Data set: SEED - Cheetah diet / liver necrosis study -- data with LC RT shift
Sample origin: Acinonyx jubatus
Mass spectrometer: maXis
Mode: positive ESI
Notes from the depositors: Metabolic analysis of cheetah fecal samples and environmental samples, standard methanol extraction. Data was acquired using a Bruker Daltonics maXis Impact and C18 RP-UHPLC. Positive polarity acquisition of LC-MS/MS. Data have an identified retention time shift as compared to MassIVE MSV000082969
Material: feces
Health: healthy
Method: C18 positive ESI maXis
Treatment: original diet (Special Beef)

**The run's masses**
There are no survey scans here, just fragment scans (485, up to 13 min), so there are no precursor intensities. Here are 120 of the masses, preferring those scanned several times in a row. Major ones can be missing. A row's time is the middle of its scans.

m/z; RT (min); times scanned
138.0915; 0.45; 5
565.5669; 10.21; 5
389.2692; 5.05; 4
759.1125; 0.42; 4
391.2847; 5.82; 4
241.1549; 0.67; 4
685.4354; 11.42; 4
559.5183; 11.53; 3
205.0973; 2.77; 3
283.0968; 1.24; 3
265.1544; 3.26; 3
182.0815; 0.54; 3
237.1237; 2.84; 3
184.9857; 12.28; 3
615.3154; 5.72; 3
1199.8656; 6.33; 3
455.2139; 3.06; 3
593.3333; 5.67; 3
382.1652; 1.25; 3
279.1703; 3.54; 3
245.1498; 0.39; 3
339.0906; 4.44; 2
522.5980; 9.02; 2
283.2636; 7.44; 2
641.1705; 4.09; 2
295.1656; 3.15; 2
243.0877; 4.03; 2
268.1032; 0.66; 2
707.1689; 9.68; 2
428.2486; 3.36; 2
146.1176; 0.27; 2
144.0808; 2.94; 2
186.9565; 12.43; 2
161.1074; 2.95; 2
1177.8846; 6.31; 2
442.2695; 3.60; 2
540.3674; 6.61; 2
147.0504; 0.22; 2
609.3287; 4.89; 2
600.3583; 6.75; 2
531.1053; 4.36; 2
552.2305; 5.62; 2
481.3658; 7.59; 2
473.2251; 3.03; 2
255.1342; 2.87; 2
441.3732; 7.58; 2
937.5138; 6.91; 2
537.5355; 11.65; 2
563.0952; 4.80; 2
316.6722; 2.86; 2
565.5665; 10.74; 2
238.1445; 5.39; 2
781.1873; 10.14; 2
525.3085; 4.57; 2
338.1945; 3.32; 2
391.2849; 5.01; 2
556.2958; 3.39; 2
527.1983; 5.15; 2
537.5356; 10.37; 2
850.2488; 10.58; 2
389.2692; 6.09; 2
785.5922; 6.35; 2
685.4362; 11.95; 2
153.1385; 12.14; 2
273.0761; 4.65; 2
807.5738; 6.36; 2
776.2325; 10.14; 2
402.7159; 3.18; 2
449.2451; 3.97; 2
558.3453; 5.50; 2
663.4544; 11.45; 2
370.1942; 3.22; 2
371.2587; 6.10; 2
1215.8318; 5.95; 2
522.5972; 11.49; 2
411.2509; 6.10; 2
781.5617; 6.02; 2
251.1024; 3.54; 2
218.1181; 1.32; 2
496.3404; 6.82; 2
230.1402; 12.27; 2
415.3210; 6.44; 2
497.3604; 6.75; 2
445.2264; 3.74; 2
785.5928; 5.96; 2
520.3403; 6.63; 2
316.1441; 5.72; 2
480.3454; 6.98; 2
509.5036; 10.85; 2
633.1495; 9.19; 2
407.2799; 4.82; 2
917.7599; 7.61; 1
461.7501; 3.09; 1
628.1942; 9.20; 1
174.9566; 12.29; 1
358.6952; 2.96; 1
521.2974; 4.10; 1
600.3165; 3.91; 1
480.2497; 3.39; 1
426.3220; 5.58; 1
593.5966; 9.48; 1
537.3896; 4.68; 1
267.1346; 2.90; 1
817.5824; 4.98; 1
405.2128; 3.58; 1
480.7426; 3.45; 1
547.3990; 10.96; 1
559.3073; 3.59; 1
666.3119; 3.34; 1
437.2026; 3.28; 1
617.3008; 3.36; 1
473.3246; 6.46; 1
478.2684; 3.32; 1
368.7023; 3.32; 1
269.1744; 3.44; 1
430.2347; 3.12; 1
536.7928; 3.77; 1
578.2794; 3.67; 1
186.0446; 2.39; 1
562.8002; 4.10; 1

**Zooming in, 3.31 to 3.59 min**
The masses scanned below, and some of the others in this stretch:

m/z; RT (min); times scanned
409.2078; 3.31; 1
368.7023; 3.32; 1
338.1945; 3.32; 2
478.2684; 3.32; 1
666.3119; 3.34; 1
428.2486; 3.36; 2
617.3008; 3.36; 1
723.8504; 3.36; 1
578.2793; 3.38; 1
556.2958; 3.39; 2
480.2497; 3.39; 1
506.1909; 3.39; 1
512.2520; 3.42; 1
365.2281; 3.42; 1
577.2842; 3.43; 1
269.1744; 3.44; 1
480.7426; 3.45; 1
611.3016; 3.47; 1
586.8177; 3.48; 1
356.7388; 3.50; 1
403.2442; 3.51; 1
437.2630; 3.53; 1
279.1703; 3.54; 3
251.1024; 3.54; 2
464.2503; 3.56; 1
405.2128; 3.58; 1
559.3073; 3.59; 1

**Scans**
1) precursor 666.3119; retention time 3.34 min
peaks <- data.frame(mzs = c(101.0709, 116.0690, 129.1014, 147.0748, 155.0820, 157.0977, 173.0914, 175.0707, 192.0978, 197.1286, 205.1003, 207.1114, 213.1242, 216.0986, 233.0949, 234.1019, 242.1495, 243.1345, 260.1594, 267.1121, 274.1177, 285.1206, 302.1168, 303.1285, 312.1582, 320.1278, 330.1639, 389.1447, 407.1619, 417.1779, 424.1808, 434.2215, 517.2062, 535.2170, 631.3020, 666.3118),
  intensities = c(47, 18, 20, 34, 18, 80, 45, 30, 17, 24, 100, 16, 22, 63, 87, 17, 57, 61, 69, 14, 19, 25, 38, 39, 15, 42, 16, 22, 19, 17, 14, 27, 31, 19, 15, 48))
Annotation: Ion C26H48N7O11S+, likely [M+H]+ of C26H47N7O11S; structure open. Estimated probability 0.94.
Assigned peaks: 666.3118: C26H48N7O11S+ (precursor) | 631.3020: C26H45N7O9S+• | 535.2170: C20H35N6O9S+ | 330.1639: C18H24N3OS+ | 285.1206: C11H17N4O5+ | 274.1177: C6H20N5O5S+ | 243.1345: C11H19N2O4+ | 242.1495: C11H20N3O3+ | 213.1242: C10H17N2O3+ | 207.1114: C9H13N5O+• | 205.1003: C8H17N2O2S+ | 197.1286: C10H17N2O2+ | 192.0978: C6H14N3O4+ | 175.0707: C6H11N2O4+ | 173.0914: C7H13N2O3+ | 157.0977: C7H13N2O2+ | 155.0820: C7H11N2O2+ | 101.0709: C4H9N2O+

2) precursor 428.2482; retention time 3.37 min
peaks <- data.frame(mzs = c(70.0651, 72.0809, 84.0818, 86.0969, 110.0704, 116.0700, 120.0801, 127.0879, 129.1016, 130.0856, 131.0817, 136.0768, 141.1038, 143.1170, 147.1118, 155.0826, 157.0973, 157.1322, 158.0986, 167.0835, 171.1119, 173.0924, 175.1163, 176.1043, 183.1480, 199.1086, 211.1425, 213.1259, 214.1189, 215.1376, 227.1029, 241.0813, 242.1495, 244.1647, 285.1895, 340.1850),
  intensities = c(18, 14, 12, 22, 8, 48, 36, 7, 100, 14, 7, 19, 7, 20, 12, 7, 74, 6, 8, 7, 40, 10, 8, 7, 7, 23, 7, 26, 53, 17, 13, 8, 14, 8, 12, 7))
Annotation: Ion C19H34N5O6+, likely [M+H]+ of C19H33N5O6; structure open. Estimated probability 0.90.
Assigned peaks: 242.1495: C11H20N3O3+ | 241.0813: C10H13N2O5+ | 227.1029: C10H15N2O4+ | 214.1189: C9H16N3O3+ | 213.1259: C13H15N3+• | 199.1086: C9H15N2O3+ | 173.0924: C7H13N2O3+ | 157.0973: C7H13N2O2+ | 155.0826: C7H11N2O2+ | 136.0768: C8H10NO+ | 131.0817: C5H11N2O2+ | 130.0856: C6H12NO2+ | 129.1016: C6H13N2O+ | 120.0801: C8H10N+ | 116.0700: C5H10NO2+ | 110.0704: C5H8N3+ | 86.0969: C5H12N+ | 84.0818: C5H10N+ | 72.0809: C4H10N+ | 70.0651: C4H8N+

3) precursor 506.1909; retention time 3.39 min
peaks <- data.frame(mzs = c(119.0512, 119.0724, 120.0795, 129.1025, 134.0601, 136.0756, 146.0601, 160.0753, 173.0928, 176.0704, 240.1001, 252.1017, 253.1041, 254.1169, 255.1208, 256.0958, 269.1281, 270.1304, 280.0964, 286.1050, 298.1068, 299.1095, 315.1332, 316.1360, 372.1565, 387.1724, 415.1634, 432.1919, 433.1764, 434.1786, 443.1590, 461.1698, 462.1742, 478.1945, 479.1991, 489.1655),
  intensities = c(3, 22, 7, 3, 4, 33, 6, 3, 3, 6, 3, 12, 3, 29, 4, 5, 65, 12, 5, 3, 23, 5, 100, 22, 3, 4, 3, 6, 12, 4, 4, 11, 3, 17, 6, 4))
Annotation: Ion C27H28N3O7+, likely [M+H]+ of C27H27N3O7; structure open. Estimated probability 0.99. Likely class: Carboxylic acids and derivatives.
Possible structures for C27H27N3O7 [M+H]+ (probability): NC1Cc2ccc(O)c(c2)Oc2ccc(cc2)CC(C(=O)O)NC(=O)C(Cc2ccc(O)cc2)NC1=O (in silico) (14%) | NC1Cc2ccc(cc2)Oc2cc(ccc2O)CC(C(=O)O)N=C(O)C(Cc2ccc(O)cc2)N=C1O (in silico) (3%) | something else (83%)
Assigned peaks: 489.1655: C27H25N2O7+ (NH3 lost) | 461.1698: C26H25N2O6+ (CH3NO lost) | 443.1590: C26H23N2O5+ (CH5NO2 lost) | 433.1764: C25H25N2O5+ (C2H3NO2 lost) | 432.1919: C25H26N3O4+ (C2H2O3 lost) | 387.1724: C24H23N2O3+ | 315.1332: C17H19N2O4+ | 298.1068: C17H16NO4+ | 280.0964: C17H14NO3+ | 269.1281: C16H17N2O2+ | 254.1169: C16H16NO2+ | 252.1017: C16H14NO2+ | 176.0704: C10H10NO2+ | 146.0601: C9H8NO+ | 136.0756: C8H10NO+ | 119.0724: C8H9N+•

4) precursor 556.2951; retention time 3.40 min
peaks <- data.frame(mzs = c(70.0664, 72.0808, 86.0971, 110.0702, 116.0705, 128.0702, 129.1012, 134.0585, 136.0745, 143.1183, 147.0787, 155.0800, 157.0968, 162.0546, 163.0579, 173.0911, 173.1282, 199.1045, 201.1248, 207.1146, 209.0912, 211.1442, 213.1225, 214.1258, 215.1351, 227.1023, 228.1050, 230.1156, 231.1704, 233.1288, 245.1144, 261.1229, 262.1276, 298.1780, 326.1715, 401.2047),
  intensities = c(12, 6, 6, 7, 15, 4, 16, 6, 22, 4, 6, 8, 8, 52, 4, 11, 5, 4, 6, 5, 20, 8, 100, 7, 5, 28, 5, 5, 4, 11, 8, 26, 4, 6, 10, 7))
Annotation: Small ions: 116.0705 C5H10NO2+, 86.0971 C5H12N+, 72.0808 C4H10N+.

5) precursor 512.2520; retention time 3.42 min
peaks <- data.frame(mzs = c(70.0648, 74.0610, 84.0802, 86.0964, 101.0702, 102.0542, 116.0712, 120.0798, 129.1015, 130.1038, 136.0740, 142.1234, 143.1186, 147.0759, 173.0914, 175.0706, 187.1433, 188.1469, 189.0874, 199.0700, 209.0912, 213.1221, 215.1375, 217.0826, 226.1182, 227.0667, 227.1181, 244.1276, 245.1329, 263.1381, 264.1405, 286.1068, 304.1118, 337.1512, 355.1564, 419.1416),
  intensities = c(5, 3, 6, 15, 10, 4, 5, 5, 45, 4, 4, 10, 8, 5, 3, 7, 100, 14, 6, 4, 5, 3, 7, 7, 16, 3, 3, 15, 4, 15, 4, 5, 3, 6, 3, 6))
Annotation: Small ions: 143.1186 C7H15N2O+, 142.1234 C8H16NO+, 116.0712 C5H10NO2+, 86.0964 C5H12N+. Often a marker: 86.0964 (leucine or isoleucine immonium); isomers are possible.

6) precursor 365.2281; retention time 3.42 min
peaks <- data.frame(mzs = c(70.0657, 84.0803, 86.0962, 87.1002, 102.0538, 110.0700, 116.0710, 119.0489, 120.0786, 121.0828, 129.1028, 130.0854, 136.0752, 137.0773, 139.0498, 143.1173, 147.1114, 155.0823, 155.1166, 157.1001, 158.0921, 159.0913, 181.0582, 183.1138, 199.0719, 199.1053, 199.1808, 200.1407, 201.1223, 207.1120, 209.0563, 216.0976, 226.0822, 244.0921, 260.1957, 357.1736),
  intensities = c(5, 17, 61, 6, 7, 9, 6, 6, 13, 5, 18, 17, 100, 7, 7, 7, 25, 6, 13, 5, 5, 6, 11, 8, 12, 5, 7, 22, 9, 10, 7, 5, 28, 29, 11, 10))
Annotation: Small ions: 159.0913 C10H11N2+, 158.0921 C6H12N3O2+, 139.0498 C6H7N2O2+, 129.1028 C6H13N2O+, 116.0710 C5H10NO2+, 86.0962 C5H12N+, 84.0803 C5H10N+. Often a marker: 86.0962 (leucine or isoleucine immonium), 84.0803 (lysine or pipecolate immonium); isomers are possible. Ranked ion formulas (unconfirmed): C16H33N2O7+ 0.13.

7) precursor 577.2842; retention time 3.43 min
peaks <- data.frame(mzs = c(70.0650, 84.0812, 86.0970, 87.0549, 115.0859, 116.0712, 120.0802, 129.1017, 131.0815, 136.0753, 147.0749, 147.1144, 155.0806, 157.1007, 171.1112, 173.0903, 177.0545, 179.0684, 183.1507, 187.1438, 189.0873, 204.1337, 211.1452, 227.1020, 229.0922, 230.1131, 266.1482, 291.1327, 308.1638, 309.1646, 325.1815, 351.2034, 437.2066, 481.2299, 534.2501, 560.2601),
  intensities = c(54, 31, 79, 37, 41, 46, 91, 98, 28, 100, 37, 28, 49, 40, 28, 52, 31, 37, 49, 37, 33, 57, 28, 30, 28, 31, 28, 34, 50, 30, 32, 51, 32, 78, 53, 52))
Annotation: C30H35F2N8O2+ fits the precursor's mass; [M+H]+ of C30H34F2N8O2. Structure not assigned.
Assigned peaks: 560.2601: C30H32F2N7O2+ (NH3 lost) | 481.2299: C26H29F2N5O2+• | 351.2034: C18H23N8+ | 325.1815: C19H22FN4+ | 291.1327: C11H15N8O2+ | 211.1452: C11H19N2O2+ | 187.1438: C9H19N2O2+ | 177.0545: C8H7N3O2+• | 131.0815: C5H11N2O2+ | 129.1017: C6H13N2O+ | 120.0802: C8H10N+ | 116.0712: C5H10NO2+ | 115.0859: C5H11N2O+ | 87.0549: C3H7N2O+ | 86.0970: C5H12N+ | 84.0812: C5H10N+ | 70.0650: C4H8N+

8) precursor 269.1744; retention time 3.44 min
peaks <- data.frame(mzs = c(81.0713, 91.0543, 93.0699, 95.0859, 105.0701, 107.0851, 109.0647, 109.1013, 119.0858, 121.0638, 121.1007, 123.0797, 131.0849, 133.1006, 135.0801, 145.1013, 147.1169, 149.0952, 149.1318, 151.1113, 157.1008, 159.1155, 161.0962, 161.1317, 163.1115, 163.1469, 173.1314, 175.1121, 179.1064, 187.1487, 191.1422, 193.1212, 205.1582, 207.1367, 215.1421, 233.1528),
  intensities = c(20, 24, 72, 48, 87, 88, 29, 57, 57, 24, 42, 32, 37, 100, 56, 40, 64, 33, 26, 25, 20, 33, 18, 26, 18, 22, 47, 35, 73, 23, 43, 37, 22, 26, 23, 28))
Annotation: Composition C15H25O4+; not identified further. Estimated probability 1.00. Likely class: Prenol lipids.
Possible structures for C15H24O4 [M+H]+ (probability): Deoxydihydro-artemisinin, CC1CCC2C(C)C(O)OC3OC4(C)CCC1C32O4 (6%) | CC1CCC2C(C)COC3OC4(C)CCC1C32OO4 (4%) | something else (90%)
Assigned peaks: 205.1582: C14H21O+ (CH2O2 + H2O lost) | 187.1487: C14H19+ | 179.1064: C11H15O2+ (C4H10O2 lost) | 175.1121: C12H15O+ | 163.1115: C11H15O+ | 161.1317: C12H17+ | 157.1008: C12H13+ | 151.1113: C10H15O+ | 149.1318: C11H17+ | 147.1169: C11H15+ | 145.1013: C11H13+ | 135.0801: C9H11O+ | 133.1006: C10H13+ | 131.0849: C10H11+ | 123.0797: C8H11O+ | 121.1007: C9H13+ | 119.0858: C9H11+ | 109.1013: C8H13+ | 109.0647: C7H9O+ | 107.0851: C8H11+ | 105.0701: C8H9+ | 95.0859: C7H11+ | 93.0699: C7H9+ | 91.0543: C7H7+

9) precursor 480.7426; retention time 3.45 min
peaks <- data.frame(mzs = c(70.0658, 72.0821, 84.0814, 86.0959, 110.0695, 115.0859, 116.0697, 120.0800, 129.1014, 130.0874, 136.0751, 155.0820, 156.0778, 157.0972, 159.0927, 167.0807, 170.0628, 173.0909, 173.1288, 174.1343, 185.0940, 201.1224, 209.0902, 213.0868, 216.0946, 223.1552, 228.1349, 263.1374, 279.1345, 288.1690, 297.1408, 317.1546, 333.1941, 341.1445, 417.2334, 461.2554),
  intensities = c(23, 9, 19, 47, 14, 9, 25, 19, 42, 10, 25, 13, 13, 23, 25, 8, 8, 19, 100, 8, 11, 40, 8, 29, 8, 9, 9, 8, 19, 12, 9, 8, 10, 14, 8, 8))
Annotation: Small ions: 173.1288 C8H17N2O2+, 157.0972 C7H13N2O2+, 155.0820 C7H11N2O2+, 86.0959 C5H12N+, 84.0814 C5H10N+, 70.0658 C4H8N+. Often a marker: 86.0959 (leucine or isoleucine immonium), 84.0814 (lysine or pipecolate immonium), 70.0658 (proline immonium); isomers are possible.

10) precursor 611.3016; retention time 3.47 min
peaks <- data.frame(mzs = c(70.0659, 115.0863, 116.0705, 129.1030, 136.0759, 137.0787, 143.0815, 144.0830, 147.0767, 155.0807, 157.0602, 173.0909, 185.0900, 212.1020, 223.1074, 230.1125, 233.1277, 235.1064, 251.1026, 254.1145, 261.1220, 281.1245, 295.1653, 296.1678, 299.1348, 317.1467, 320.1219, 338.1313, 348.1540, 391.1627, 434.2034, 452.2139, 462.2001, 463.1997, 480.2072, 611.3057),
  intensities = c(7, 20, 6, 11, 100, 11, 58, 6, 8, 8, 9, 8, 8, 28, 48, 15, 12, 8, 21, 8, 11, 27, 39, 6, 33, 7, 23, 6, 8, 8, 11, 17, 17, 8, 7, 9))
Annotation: Ion C27H43N6O10+, likely [M+H]+ of C27H42N6O10; structure open. Estimated probability 0.94. Likely class: Polypeptides.
Possible structures for C27H42N6O10 [M+H]+ (probability): CC(C)CC(NC(=O)C(Cc1ccc(O)cc1)NC(=O)C(CO)NC(=O)C(CO)NC(=O)C(C)NC(=O)C(C)N)C(=O)O (in silico) (10%) | CCC(C)C(NC(=O)C(Cc1ccc(O)cc1)NC(=O)C(CO)NC(=O)C(CO)NC(=O)C(C)NC(=O)C(C)N)C(=O)O (in silico) (5%) | something else (85%)
Assigned peaks: 611.3057: C27H43N6O10+ (precursor) | 463.1997: C25H27N4O5+ | 452.2139: C20H30N5O7+ | 391.1627: C18H23N4O6+ | 338.1313: C10H20N5O8+ | 317.1467: C12H21N4O6+ | 295.1653: C15H23N2O4+ | 254.1145: C11H16N3O4+ | 251.1026: C12H15N2O4+ | 233.1277: C11H15N5O+• | 230.1125: C7H14N6O3+• | 223.1074: C11H15N2O3+ | 212.1020: C7H12N6O2+• | 157.0602: C6H9N2O3+ | 147.0767: C5H11N2O3+ | 143.0815: C6H11N2O2+ | 136.0759: C8H10NO+ | 129.1030: C6H13N2O+ | 116.0705: C5H10NO2+ | 115.0863: C5H11N2O+ | 70.0659: C4H8N+

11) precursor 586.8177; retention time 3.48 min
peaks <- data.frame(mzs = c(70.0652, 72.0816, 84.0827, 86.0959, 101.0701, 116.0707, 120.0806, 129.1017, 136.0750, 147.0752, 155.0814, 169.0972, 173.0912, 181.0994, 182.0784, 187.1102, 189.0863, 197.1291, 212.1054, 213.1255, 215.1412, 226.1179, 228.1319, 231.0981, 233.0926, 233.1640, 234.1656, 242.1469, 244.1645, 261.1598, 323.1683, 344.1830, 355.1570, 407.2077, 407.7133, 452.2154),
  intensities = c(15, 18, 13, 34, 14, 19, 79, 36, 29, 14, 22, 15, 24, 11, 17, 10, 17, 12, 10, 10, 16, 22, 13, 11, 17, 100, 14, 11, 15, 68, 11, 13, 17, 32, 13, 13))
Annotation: Small ions: 169.0972 C8H13N2O2+, 155.0814 C7H11N2O2+, 120.0806 C8H10N+, 116.0707 C5H10NO2+, 86.0959 C5H12N+, 70.0652 C4H8N+. Often a marker: 120.0806 (phenylalanine immonium), 86.0959 (leucine or isoleucine immonium), 70.0652 (proline immonium); isomers are possible.

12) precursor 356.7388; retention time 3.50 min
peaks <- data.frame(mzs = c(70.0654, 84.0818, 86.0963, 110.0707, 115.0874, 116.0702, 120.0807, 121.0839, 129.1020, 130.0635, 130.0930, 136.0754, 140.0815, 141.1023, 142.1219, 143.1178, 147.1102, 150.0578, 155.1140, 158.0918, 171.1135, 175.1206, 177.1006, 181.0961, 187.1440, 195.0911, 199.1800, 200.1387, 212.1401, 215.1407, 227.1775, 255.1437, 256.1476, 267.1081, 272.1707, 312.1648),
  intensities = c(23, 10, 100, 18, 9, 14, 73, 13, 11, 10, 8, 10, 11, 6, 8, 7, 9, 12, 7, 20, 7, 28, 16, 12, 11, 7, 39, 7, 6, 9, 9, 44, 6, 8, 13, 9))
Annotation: Small ions: 143.1178 C7H15N2O+, 141.1023 C7H13N2O+, 140.0815 C6H10N3O+, 120.0807 C8H10N+, 116.0702 C5H10NO2+, 86.0963 C5H12N+, 70.0654 C4H8N+. Often a marker: 120.0807 (phenylalanine immonium), 86.0963 (leucine or isoleucine immonium), 70.0654 (proline immonium); isomers are possible.

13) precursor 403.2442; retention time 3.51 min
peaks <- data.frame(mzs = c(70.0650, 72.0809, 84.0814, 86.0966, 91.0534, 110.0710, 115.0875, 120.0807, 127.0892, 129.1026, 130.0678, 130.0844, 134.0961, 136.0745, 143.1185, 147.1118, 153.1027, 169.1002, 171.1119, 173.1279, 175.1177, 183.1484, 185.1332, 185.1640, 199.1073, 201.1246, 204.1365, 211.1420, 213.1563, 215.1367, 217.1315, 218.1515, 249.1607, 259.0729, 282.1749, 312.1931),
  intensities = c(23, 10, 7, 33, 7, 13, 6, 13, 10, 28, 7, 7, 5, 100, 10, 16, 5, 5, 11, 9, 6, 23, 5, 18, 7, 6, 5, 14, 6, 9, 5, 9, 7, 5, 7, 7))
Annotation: Best ion formula, uncertain: C19H35N2O7+. Another ion of the same compound would help confirm this.

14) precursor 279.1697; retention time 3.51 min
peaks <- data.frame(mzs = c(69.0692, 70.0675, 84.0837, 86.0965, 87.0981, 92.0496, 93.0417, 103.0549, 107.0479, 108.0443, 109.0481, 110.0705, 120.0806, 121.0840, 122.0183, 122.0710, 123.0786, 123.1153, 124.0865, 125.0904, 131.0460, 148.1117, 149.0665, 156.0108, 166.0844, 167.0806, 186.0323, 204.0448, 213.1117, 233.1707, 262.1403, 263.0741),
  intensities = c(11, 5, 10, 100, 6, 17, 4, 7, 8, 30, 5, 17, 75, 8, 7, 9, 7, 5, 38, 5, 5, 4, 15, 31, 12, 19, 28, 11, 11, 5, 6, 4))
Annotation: Tentatively H-Ile-Phe, CCC(C)C(N)C(=O)NC(Cc1ccccc1)C(=O)O or a related isomer (C15H22N2O3, [M+H]+). Estimated probability 0.55.
Possible structures for C15H22N2O3 [M+H]+ (probability): H-Ile-Phe, CCC(C)C(N)C(=O)NC(Cc1ccccc1)C(=O)O (26%) | H-Leu-Phe-OH, CC(C)CC(N)C(=O)NC(Cc1ccccc1)C(=O)O (7%) | something else (67%)
Assigned peaks: 148.1117: C10H14N+ | 131.0460: C4H7N2O3+ | 120.0806: C8H10N+ | 108.0443: C6H6NO+ | 103.0549: C8H7+ | 92.0496: C6H6N+ | 86.0965: C5H12N+ | 69.0692: C5H9+

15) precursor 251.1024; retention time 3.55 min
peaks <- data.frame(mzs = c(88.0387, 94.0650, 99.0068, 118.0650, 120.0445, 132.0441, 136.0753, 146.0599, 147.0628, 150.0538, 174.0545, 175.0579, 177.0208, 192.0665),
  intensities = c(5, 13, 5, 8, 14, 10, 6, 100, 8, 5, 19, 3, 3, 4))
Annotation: C12H14N2O4, [M+H]+: CC(=O)NC(CC(=O)c1ccccc1N)C(=O)O or an isomer (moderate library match).
Assigned peaks: 192.0665: C10H10NO3+ (C2H5NO lost) | 174.0545: C10H8NO2+ (C2H7NO2 lost) | 146.0599: C9H8NO+ | 136.0753: C8H10NO+ | 132.0441: C8H6NO+ | 120.0445: C7H6NO+ | 94.0650: C6H8N+ | 88.0387: C3H6NO2+

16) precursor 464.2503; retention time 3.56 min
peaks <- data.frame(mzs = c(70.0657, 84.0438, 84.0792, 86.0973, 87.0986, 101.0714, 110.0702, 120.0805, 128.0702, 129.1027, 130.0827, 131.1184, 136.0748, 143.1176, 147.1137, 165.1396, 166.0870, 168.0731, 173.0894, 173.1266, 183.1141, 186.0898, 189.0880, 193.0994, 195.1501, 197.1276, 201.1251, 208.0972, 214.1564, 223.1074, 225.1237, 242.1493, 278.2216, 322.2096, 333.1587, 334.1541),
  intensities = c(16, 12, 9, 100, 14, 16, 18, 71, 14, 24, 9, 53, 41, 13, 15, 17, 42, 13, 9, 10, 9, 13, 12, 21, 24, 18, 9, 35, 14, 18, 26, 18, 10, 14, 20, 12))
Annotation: Ion C22H34N5O6+, likely [M+H]+ of C22H33N5O6; structure open. Estimated probability 0.95.
Possible structures for C22H33N5O6 [M+H]+ (probability): CC(C)CC(N)C(=O)NC(CCC(N)=O)C(=O)NCC(=O)NC(Cc1ccccc1)C(=O)O (in silico) (19%) | something else (81%)
Assigned peaks: 334.1541: C20H20N3O2+ | 322.2096: C12H28N5O5+ | 242.1493: C11H20N3O3+ | 225.1237: C11H17N2O3+ | 223.1074: C11H15N2O3+ | 208.0972: C11H14NO3+ | 197.1276: C8H15N5O+• | 195.1501: C11H19N2O+ | 189.0880: C7H13N2O4+ | 166.0870: C9H12NO2+ | 165.1396: C10H17N2+ | 147.1137: C6H15N2O2+ | 143.1176: C7H15N2O+ | 136.0748: C6H8N4+• | 131.1184: C6H15N2O+ | 129.1027: C6H13N2O+ | 128.0702: C6H10NO2+ | 120.0805: C8H10N+ | 101.0714: C4H9N2O+ | 86.0973: C5H12N+ | 84.0438: C4H6NO+ | 70.0657: C4H8N+

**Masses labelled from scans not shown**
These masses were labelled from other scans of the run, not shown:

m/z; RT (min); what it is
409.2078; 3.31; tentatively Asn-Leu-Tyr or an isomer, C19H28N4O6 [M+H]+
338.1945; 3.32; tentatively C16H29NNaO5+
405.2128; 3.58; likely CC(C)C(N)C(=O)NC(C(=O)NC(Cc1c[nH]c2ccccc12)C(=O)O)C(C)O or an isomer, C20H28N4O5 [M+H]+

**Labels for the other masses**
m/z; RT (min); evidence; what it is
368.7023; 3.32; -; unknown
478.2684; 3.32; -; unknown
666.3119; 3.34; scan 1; probably C26H47N7O11S [M+H]+
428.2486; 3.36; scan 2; probably C19H33N5O6 [M+H]+
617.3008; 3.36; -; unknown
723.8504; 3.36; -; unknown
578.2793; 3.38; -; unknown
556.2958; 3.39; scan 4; unknown
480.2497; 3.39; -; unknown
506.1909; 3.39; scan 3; probably C27H27N3O7 [M+H]+
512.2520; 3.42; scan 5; unknown
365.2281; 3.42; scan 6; unknown
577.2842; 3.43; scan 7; probably C30H34F2N8O2 [M+H]+
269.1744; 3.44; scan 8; C15H25O4+
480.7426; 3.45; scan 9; unknown
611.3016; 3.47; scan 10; probably C27H42N6O10 [M+H]+
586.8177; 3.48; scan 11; unknown
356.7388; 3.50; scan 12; unknown
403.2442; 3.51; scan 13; tentatively C19H35N2O7+
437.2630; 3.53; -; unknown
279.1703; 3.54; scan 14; tentatively H-Ile-Phe or an isomer, C15H22N2O3 [M+H]+
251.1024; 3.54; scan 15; tentatively CC(=O)NC(CC(=O)c1ccccc1N)C(=O)O or an isomer, C12H14N2O4 [M+H]+
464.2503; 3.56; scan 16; probably C22H33N5O6 [M+H]+
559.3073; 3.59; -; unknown